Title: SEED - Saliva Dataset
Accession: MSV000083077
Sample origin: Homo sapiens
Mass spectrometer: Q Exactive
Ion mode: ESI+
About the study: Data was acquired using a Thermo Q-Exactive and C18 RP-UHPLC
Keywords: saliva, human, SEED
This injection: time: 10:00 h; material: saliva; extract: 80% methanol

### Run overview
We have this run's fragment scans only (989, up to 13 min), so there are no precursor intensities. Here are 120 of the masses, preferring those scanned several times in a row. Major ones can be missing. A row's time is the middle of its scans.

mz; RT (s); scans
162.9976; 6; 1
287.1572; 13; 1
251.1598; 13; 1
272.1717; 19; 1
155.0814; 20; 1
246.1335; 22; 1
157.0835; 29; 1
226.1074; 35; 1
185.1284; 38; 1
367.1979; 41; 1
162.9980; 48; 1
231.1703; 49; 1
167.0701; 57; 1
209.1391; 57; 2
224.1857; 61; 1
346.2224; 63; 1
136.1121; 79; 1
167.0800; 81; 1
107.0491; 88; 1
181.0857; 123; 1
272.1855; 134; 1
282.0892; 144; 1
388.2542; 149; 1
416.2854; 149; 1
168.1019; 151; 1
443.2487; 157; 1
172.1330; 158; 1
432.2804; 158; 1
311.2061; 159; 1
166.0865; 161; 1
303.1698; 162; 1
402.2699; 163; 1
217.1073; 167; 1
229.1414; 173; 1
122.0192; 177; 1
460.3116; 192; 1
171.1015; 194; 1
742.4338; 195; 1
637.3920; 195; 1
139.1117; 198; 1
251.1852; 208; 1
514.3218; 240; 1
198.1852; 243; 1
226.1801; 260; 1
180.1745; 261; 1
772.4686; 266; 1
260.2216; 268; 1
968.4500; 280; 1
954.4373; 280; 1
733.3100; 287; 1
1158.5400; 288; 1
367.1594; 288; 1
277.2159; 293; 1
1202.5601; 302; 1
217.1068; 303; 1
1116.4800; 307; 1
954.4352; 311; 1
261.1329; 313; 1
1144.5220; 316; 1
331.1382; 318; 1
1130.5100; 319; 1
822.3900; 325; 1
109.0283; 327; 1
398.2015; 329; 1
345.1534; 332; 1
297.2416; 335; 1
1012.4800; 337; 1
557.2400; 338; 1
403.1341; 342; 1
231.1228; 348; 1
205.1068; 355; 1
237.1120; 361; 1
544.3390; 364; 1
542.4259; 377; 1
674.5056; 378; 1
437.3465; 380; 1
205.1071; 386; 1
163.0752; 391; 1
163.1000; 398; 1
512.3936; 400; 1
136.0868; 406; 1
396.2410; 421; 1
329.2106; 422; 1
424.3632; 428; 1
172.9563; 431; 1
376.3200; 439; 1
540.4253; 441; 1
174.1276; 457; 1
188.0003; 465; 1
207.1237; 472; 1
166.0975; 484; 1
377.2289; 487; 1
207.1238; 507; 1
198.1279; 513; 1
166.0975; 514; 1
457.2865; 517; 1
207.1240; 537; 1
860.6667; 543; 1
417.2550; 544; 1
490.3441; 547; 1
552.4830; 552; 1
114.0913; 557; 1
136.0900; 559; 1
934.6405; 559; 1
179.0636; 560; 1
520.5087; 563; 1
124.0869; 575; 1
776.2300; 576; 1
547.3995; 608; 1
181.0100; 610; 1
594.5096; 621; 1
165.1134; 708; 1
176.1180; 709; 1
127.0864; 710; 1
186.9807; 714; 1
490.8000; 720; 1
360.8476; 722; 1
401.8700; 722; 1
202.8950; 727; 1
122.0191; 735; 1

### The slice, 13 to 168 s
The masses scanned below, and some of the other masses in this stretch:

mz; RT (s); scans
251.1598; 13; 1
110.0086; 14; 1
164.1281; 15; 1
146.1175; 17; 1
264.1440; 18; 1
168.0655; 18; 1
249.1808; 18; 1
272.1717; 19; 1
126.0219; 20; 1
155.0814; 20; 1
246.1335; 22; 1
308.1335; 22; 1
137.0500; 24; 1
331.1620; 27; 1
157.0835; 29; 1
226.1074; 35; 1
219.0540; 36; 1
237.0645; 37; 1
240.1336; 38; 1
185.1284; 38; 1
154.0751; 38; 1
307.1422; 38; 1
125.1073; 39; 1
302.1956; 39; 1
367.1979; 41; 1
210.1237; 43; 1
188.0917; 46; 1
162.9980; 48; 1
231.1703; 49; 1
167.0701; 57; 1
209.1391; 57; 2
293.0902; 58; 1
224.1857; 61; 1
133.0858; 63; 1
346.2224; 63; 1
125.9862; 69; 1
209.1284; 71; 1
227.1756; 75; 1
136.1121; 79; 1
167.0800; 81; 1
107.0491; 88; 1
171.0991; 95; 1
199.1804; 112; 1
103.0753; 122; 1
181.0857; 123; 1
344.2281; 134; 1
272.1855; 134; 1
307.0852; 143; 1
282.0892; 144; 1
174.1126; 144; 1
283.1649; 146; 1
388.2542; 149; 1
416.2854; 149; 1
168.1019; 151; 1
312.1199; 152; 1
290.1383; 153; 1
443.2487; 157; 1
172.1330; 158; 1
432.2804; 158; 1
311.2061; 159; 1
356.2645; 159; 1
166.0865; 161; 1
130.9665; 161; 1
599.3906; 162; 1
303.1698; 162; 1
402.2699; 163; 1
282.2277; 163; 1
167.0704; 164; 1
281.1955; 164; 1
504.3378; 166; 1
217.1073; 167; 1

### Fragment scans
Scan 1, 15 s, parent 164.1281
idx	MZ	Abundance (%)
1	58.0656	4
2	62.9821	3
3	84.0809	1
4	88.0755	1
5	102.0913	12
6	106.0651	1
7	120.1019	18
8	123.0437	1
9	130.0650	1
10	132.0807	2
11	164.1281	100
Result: Peaks explained: 120.1019 C5H14NO2+, 102.0913 C5H12NO+, 58.0656 C3H8N+. Likely tris(2-hydroxyethyl)-methylazanium, C[N+](CCO)(CCO)CCO (C7H18NO3, [M]+).
Structure candidates for C7H18NO3 [M]+, most likely first:
  tris(2-hydroxyethyl)-methylazanium, C[N+](CCO)(CCO)CCO, p=73%
  not listed, p=27%

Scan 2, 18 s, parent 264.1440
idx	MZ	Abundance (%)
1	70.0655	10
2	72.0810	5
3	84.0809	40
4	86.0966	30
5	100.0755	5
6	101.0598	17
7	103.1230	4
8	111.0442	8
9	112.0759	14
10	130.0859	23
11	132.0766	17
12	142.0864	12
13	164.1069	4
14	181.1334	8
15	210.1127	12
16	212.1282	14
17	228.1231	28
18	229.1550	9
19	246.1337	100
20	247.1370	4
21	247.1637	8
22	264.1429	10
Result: Fragments: 246.1337 C11H20NO5+, 84.0809 C5H10N+. Likely formula C11H21NO6 ([M+H]+, ion C11H22NO6+).

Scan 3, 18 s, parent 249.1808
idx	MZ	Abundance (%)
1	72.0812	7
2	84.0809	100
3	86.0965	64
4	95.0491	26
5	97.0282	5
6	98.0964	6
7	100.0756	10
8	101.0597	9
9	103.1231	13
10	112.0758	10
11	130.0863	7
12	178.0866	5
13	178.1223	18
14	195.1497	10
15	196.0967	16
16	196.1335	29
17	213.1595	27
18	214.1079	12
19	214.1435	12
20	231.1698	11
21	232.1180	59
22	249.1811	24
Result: Assigned product ions: 213.1595 C11H21N2O2+, 196.1335 C11H18NO2+, 178.1223 C11H16NO+, 95.0491 C6H7O+, 86.0965 C5H12N+, 84.0809 C5H10N+. Likely formula C11H24N2O4 ([M+H]+, ion C11H25N2O4+).

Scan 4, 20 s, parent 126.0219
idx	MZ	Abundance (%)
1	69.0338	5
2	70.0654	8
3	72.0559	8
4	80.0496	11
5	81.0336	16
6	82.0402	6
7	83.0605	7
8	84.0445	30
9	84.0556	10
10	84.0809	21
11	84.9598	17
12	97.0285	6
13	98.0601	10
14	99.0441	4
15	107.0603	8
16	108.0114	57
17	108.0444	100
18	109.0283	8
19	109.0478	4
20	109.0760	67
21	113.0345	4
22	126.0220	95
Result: Neutral losses: H2O to 108.0114. Best ion formula, uncertain: C2H8NO3S+.

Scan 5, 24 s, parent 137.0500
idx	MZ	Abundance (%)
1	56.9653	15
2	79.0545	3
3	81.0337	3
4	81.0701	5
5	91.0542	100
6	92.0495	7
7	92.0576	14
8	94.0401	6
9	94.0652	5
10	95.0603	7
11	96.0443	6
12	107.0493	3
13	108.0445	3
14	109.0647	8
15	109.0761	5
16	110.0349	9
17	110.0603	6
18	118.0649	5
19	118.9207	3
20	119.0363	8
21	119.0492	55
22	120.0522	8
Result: Unknown.

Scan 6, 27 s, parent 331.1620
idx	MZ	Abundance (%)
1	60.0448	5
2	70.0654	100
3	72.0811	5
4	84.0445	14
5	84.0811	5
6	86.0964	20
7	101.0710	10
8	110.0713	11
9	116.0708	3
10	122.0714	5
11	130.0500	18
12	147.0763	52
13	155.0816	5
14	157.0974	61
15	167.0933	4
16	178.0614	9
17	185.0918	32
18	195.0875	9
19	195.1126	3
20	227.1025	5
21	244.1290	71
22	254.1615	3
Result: Assigned ions: 244.1290 C10H18N3O4+, 70.0654 C4H8N+. Likely formula C13H22N4O6 ([M+H]+, ion C13H23N4O6+).
Structure candidates for C13H22N4O6 [M+H]+, most likely first:
  Ser-Pro-Gln, NC(=O)CCC(NC(=O)C1CCCN1C(=O)C(N)CO)C(=O)O, p=49%
  not listed, p=51%

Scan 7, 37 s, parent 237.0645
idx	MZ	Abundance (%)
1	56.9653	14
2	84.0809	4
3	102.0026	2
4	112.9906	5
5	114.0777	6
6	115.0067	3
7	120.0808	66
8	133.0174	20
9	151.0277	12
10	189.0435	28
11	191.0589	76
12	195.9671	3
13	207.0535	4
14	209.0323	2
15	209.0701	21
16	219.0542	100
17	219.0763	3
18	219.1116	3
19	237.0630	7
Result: Likely metal adduct ion.

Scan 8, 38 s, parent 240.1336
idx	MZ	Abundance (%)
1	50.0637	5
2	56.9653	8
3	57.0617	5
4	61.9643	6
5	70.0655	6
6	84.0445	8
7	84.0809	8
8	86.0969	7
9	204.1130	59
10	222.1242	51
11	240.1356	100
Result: Peaks explained: 222.1242 C11H16N3O2+, 204.1130 C11H14N3O+. Likely formula C11H17N3O3 ([M+H]+, ion C11H18N3O3+).

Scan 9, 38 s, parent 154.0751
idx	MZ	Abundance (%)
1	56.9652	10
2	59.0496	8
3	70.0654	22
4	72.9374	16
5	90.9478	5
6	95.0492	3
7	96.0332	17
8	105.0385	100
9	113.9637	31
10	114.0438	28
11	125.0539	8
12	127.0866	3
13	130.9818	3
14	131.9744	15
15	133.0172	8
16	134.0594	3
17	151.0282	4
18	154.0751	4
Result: Low-mass fragments fit 59.0496 C3H7O+.

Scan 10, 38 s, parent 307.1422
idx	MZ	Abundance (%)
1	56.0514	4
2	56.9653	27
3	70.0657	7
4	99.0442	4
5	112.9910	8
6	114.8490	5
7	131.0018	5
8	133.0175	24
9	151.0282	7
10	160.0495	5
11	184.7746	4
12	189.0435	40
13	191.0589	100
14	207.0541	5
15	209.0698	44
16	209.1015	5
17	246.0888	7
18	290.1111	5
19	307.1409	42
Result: Reads as calcium adduct ion (CaC12H27O6+).

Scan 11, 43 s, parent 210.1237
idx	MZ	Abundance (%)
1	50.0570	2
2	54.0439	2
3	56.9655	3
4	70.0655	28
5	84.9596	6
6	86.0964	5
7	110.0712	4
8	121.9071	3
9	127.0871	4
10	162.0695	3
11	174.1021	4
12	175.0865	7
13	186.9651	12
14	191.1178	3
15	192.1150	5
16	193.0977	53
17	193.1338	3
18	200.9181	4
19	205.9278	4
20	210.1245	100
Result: Assigned ions: 193.0977 C10H13N2O2+, 175.0865 C10H11N2O+, 70.0655 C4H8N+. Composition C10H16N3O2+; not identified further.

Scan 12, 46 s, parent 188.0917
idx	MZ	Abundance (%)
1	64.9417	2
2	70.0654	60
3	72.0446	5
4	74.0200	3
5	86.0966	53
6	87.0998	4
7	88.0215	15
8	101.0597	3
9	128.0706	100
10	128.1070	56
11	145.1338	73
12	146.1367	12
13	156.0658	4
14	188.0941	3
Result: Likely formula C8H13NO4 ([M+H]+, ion C8H14NO4+). Class: Carboxylic acids and derivatives.

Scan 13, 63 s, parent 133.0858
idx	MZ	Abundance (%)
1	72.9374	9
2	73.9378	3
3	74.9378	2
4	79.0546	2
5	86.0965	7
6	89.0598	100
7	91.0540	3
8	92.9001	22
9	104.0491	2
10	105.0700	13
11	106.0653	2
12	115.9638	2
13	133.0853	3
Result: Composition C6H13O3+; not identified further. May be an in-source fragment.

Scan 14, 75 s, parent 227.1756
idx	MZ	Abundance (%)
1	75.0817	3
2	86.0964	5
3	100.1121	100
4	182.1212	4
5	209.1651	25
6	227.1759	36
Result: Composition C12H23N2O2+; not identified further.

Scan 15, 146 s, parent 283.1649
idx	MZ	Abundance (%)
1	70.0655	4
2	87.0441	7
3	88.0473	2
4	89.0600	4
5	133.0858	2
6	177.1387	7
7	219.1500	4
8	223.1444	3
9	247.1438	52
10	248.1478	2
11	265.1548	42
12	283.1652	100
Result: Assigned ions: 265.1548 C14H21N2O3+, 247.1438 C14H19N2O2+. Likely formula C14H22N2O4 ([M+H]+, ion C14H23N2O4+).

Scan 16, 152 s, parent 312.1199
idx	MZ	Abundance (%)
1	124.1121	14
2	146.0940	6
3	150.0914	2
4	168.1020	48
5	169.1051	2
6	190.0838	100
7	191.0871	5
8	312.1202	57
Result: Best structure, with high confidence: Benzoylecgonine, CN1C2CCC1C(C(=O)O)C(OC(=O)c1ccccc1)C2 (C16H19NO4, [M+Na]+). Class: Benzene and substituted derivatives.
Structure candidates for C16H19NO4 [M+Na]+, most likely first:
  Benzoylecgonine, CN1C2CCC1C(C(=O)O)C(OC(=O)c1ccccc1)C2, p=93%
  not listed, p=7%

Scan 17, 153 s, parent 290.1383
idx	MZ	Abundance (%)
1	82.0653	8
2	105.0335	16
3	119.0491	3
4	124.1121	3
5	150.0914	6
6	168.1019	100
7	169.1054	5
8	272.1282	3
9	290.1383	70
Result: Appears at about the same time as scan 16, and the two masses fit one molecule, C16H19NO4, as [M+Na]+ there and [M+H]+ here. Fragments: 168.1019 C9H14NO2+, 150.0914 C9H12NO+, 105.0335 C7H5O+, 82.0653 C5H8N+. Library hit: Benzoylecgonine; C16H19NO4; [M+H]+; CN1C2CCC1C(C(=O)O)C(OC(=O)c1ccccc1)C2.

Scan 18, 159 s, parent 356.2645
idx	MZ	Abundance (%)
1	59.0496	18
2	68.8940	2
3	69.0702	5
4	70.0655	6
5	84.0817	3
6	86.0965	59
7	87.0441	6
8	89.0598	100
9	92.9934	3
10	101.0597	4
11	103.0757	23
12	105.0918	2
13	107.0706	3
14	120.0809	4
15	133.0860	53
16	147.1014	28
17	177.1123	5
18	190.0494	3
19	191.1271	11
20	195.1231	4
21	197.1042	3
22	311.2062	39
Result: Neutral losses: C2H7N to 311.2062. Best ion formula, uncertain: C16H38NO7+. Class: Organooxygen compounds.

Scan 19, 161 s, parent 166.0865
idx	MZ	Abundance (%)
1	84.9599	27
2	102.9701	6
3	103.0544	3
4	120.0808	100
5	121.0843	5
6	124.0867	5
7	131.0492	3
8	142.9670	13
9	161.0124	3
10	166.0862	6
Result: Neutral losses: CH2O2 to 120.0808. Likely formula C9H11NO2 ([M+H]+, ion C9H12NO2+). A better scan would help confirm this.
Structure candidates, most likely first:
  Phenylalanine, NC(Cc1ccccc1)C(=O)O as [M+H]+, p=10%
  Cinnamic acid, O=C(O)C=Cc1ccccc1 as [M+NH4]+, p=7%
  not listed, p=83%

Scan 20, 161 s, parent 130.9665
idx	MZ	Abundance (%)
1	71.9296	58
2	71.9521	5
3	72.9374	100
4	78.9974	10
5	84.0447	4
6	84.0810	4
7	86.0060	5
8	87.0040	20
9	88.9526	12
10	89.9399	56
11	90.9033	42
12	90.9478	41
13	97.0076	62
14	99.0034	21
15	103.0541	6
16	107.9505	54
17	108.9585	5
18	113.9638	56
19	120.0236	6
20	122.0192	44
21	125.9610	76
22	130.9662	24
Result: Reads as iron adduct ion (FeC2H5NO2+).

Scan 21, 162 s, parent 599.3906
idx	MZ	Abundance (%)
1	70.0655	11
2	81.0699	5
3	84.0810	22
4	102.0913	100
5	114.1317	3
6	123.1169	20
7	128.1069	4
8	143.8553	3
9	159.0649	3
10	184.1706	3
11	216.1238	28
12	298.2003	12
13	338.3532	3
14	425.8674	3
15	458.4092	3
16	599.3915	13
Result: Low-mass fragments fit 123.1169 C9H15+, 102.0913 C5H12NO+, 84.0810 C5H10N+, 70.0655 C4H8N+. Candidate ion formulas, none certain: C31H55N2O9+, score 0.23.

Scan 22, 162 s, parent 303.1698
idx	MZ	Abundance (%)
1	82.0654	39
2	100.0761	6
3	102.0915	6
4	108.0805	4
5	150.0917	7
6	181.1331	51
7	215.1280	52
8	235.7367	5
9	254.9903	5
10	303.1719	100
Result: Fragment formulas: 181.1331 C10H17N2O+, 150.0917 C9H12NO+, 82.0654 C5H8N+. Likely formula C17H22N2O3 ([M+H]+, ion C17H23N2O3+).
Structure candidates for C17H22N2O3 [M+H]+, most likely first:
  CNC(=O)C1C(OC(=O)c2ccccc2)CC2CCC1N2C, p=44%
  COC(=N)C1C(OC(=O)c2ccccc2)CC2CCC1N2C, p=6%
  not listed, p=50%

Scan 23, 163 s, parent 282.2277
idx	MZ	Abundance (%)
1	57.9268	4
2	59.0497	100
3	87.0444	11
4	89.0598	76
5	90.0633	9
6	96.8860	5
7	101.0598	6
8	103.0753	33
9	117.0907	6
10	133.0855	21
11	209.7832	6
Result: Assigned product ions: 89.0598 C4H9O2+, 59.0497 C3H7O+. Likely formula C13H28O5 ([M+NH4]+, ion C13H32NO5+). Class: Organooxygen compounds.

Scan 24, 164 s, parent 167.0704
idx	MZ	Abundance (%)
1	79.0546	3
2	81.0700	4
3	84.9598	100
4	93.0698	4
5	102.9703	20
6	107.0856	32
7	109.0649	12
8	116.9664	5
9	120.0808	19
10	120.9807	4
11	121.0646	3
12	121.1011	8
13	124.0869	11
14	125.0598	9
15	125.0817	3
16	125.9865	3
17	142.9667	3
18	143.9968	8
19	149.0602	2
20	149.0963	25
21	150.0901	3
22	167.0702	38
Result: Low-mass fragments fit 125.0598 C7H9O2+, 109.0649 C7H9O+, 107.0856 C8H11+.

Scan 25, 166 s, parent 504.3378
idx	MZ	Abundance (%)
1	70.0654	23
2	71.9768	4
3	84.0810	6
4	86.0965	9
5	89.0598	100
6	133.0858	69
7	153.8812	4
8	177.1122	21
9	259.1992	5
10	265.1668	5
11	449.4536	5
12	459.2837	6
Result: Assigned product ions: 133.0858 C6H13O3+, 89.0598 C4H9O2+. Composition C22H50NO11+; not identified further. Class: Organooxygen compounds.

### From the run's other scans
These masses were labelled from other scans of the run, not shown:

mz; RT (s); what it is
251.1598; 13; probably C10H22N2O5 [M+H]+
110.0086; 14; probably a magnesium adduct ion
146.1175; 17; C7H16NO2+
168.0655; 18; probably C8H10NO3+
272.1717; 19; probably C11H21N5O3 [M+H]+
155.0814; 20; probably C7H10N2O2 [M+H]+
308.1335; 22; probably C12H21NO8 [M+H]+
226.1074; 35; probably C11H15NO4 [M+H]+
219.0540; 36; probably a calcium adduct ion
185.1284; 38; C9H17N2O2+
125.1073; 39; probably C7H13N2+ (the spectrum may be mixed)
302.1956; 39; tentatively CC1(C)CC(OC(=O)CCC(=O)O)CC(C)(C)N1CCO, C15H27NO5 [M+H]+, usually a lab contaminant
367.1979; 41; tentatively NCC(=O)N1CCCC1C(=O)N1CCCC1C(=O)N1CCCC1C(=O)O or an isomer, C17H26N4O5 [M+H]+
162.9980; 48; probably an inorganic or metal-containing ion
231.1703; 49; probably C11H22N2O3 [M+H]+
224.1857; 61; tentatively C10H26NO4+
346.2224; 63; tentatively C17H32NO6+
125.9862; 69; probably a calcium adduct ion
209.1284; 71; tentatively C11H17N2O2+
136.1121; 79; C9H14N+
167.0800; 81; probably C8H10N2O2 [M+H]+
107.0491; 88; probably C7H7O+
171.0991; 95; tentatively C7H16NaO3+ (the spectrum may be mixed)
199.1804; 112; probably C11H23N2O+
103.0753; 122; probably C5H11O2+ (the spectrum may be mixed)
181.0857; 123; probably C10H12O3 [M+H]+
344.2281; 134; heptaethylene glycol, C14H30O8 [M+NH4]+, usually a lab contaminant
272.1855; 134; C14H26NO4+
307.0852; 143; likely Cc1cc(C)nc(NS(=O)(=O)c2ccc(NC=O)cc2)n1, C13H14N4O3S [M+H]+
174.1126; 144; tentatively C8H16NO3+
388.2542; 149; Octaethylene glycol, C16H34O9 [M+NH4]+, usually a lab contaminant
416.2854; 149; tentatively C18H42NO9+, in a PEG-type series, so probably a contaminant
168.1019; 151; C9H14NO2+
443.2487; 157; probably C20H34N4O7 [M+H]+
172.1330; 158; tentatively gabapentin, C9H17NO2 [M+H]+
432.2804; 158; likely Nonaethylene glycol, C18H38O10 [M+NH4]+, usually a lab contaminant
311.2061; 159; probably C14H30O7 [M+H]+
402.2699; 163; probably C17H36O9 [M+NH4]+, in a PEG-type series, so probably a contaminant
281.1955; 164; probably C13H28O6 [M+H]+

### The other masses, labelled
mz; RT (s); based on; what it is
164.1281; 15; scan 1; likely tris(2-hydroxyethyl)-methylazanium, C7H18NO3 [M]+, usually a lab contaminant
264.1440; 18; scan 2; probably C11H21NO6 [M+H]+
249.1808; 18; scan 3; probably C11H24N2O4 [M+H]+
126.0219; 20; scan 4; tentatively C2H8NO3S+
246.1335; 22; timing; probably [M+H-H2O]+ of the molecule that gives 264.1440 (C11H21NO6)
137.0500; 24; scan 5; unknown
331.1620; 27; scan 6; probably C13H22N4O6 [M+H]+
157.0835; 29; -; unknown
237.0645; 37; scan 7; probably a metal adduct ion
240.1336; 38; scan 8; probably C11H17N3O3 [M+H]+
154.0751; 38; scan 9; unknown
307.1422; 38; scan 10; probably a calcium adduct ion
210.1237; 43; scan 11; C10H16N3O2+
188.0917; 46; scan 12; probably C8H13NO4 [M+H]+
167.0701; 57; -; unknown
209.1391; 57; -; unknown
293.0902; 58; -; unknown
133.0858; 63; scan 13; C6H13O3+
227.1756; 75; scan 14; C12H23N2O2+
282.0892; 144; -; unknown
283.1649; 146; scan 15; probably C14H22N2O4 [M+H]+
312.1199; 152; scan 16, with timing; probably [M+Na]+ of the molecule that gives 290.1383 (putatively Benzoylecgonine)
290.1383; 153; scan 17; putatively Benzoylecgonine, C16H19NO4 [M+H]+
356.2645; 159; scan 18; tentatively C16H38NO7+
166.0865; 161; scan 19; probably C9H11NO2 [M+H]+
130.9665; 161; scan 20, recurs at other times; probably an iron adduct ion (perhaps background, or a peak's tail)
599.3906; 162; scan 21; unknown
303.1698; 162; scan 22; probably C17H22N2O3 [M+H]+
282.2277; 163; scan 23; probably C13H28O5 [M+NH4]+
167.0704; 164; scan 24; unknown
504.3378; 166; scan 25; C22H50NO11+, in a PEG-type series, so probably a contaminant
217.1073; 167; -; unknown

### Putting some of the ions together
- At 18 s, 2 masses probably come from one molecule, C11H21NO6: 264.1440 [M+H]+ and 246.1335 [M+H-H2O]+.
- At 153 s, 2 masses probably come from one molecule, putatively Benzoylecgonine (C16H19NO4): 290.1383 [M+H]+ and 312.1199 [M+Na]+.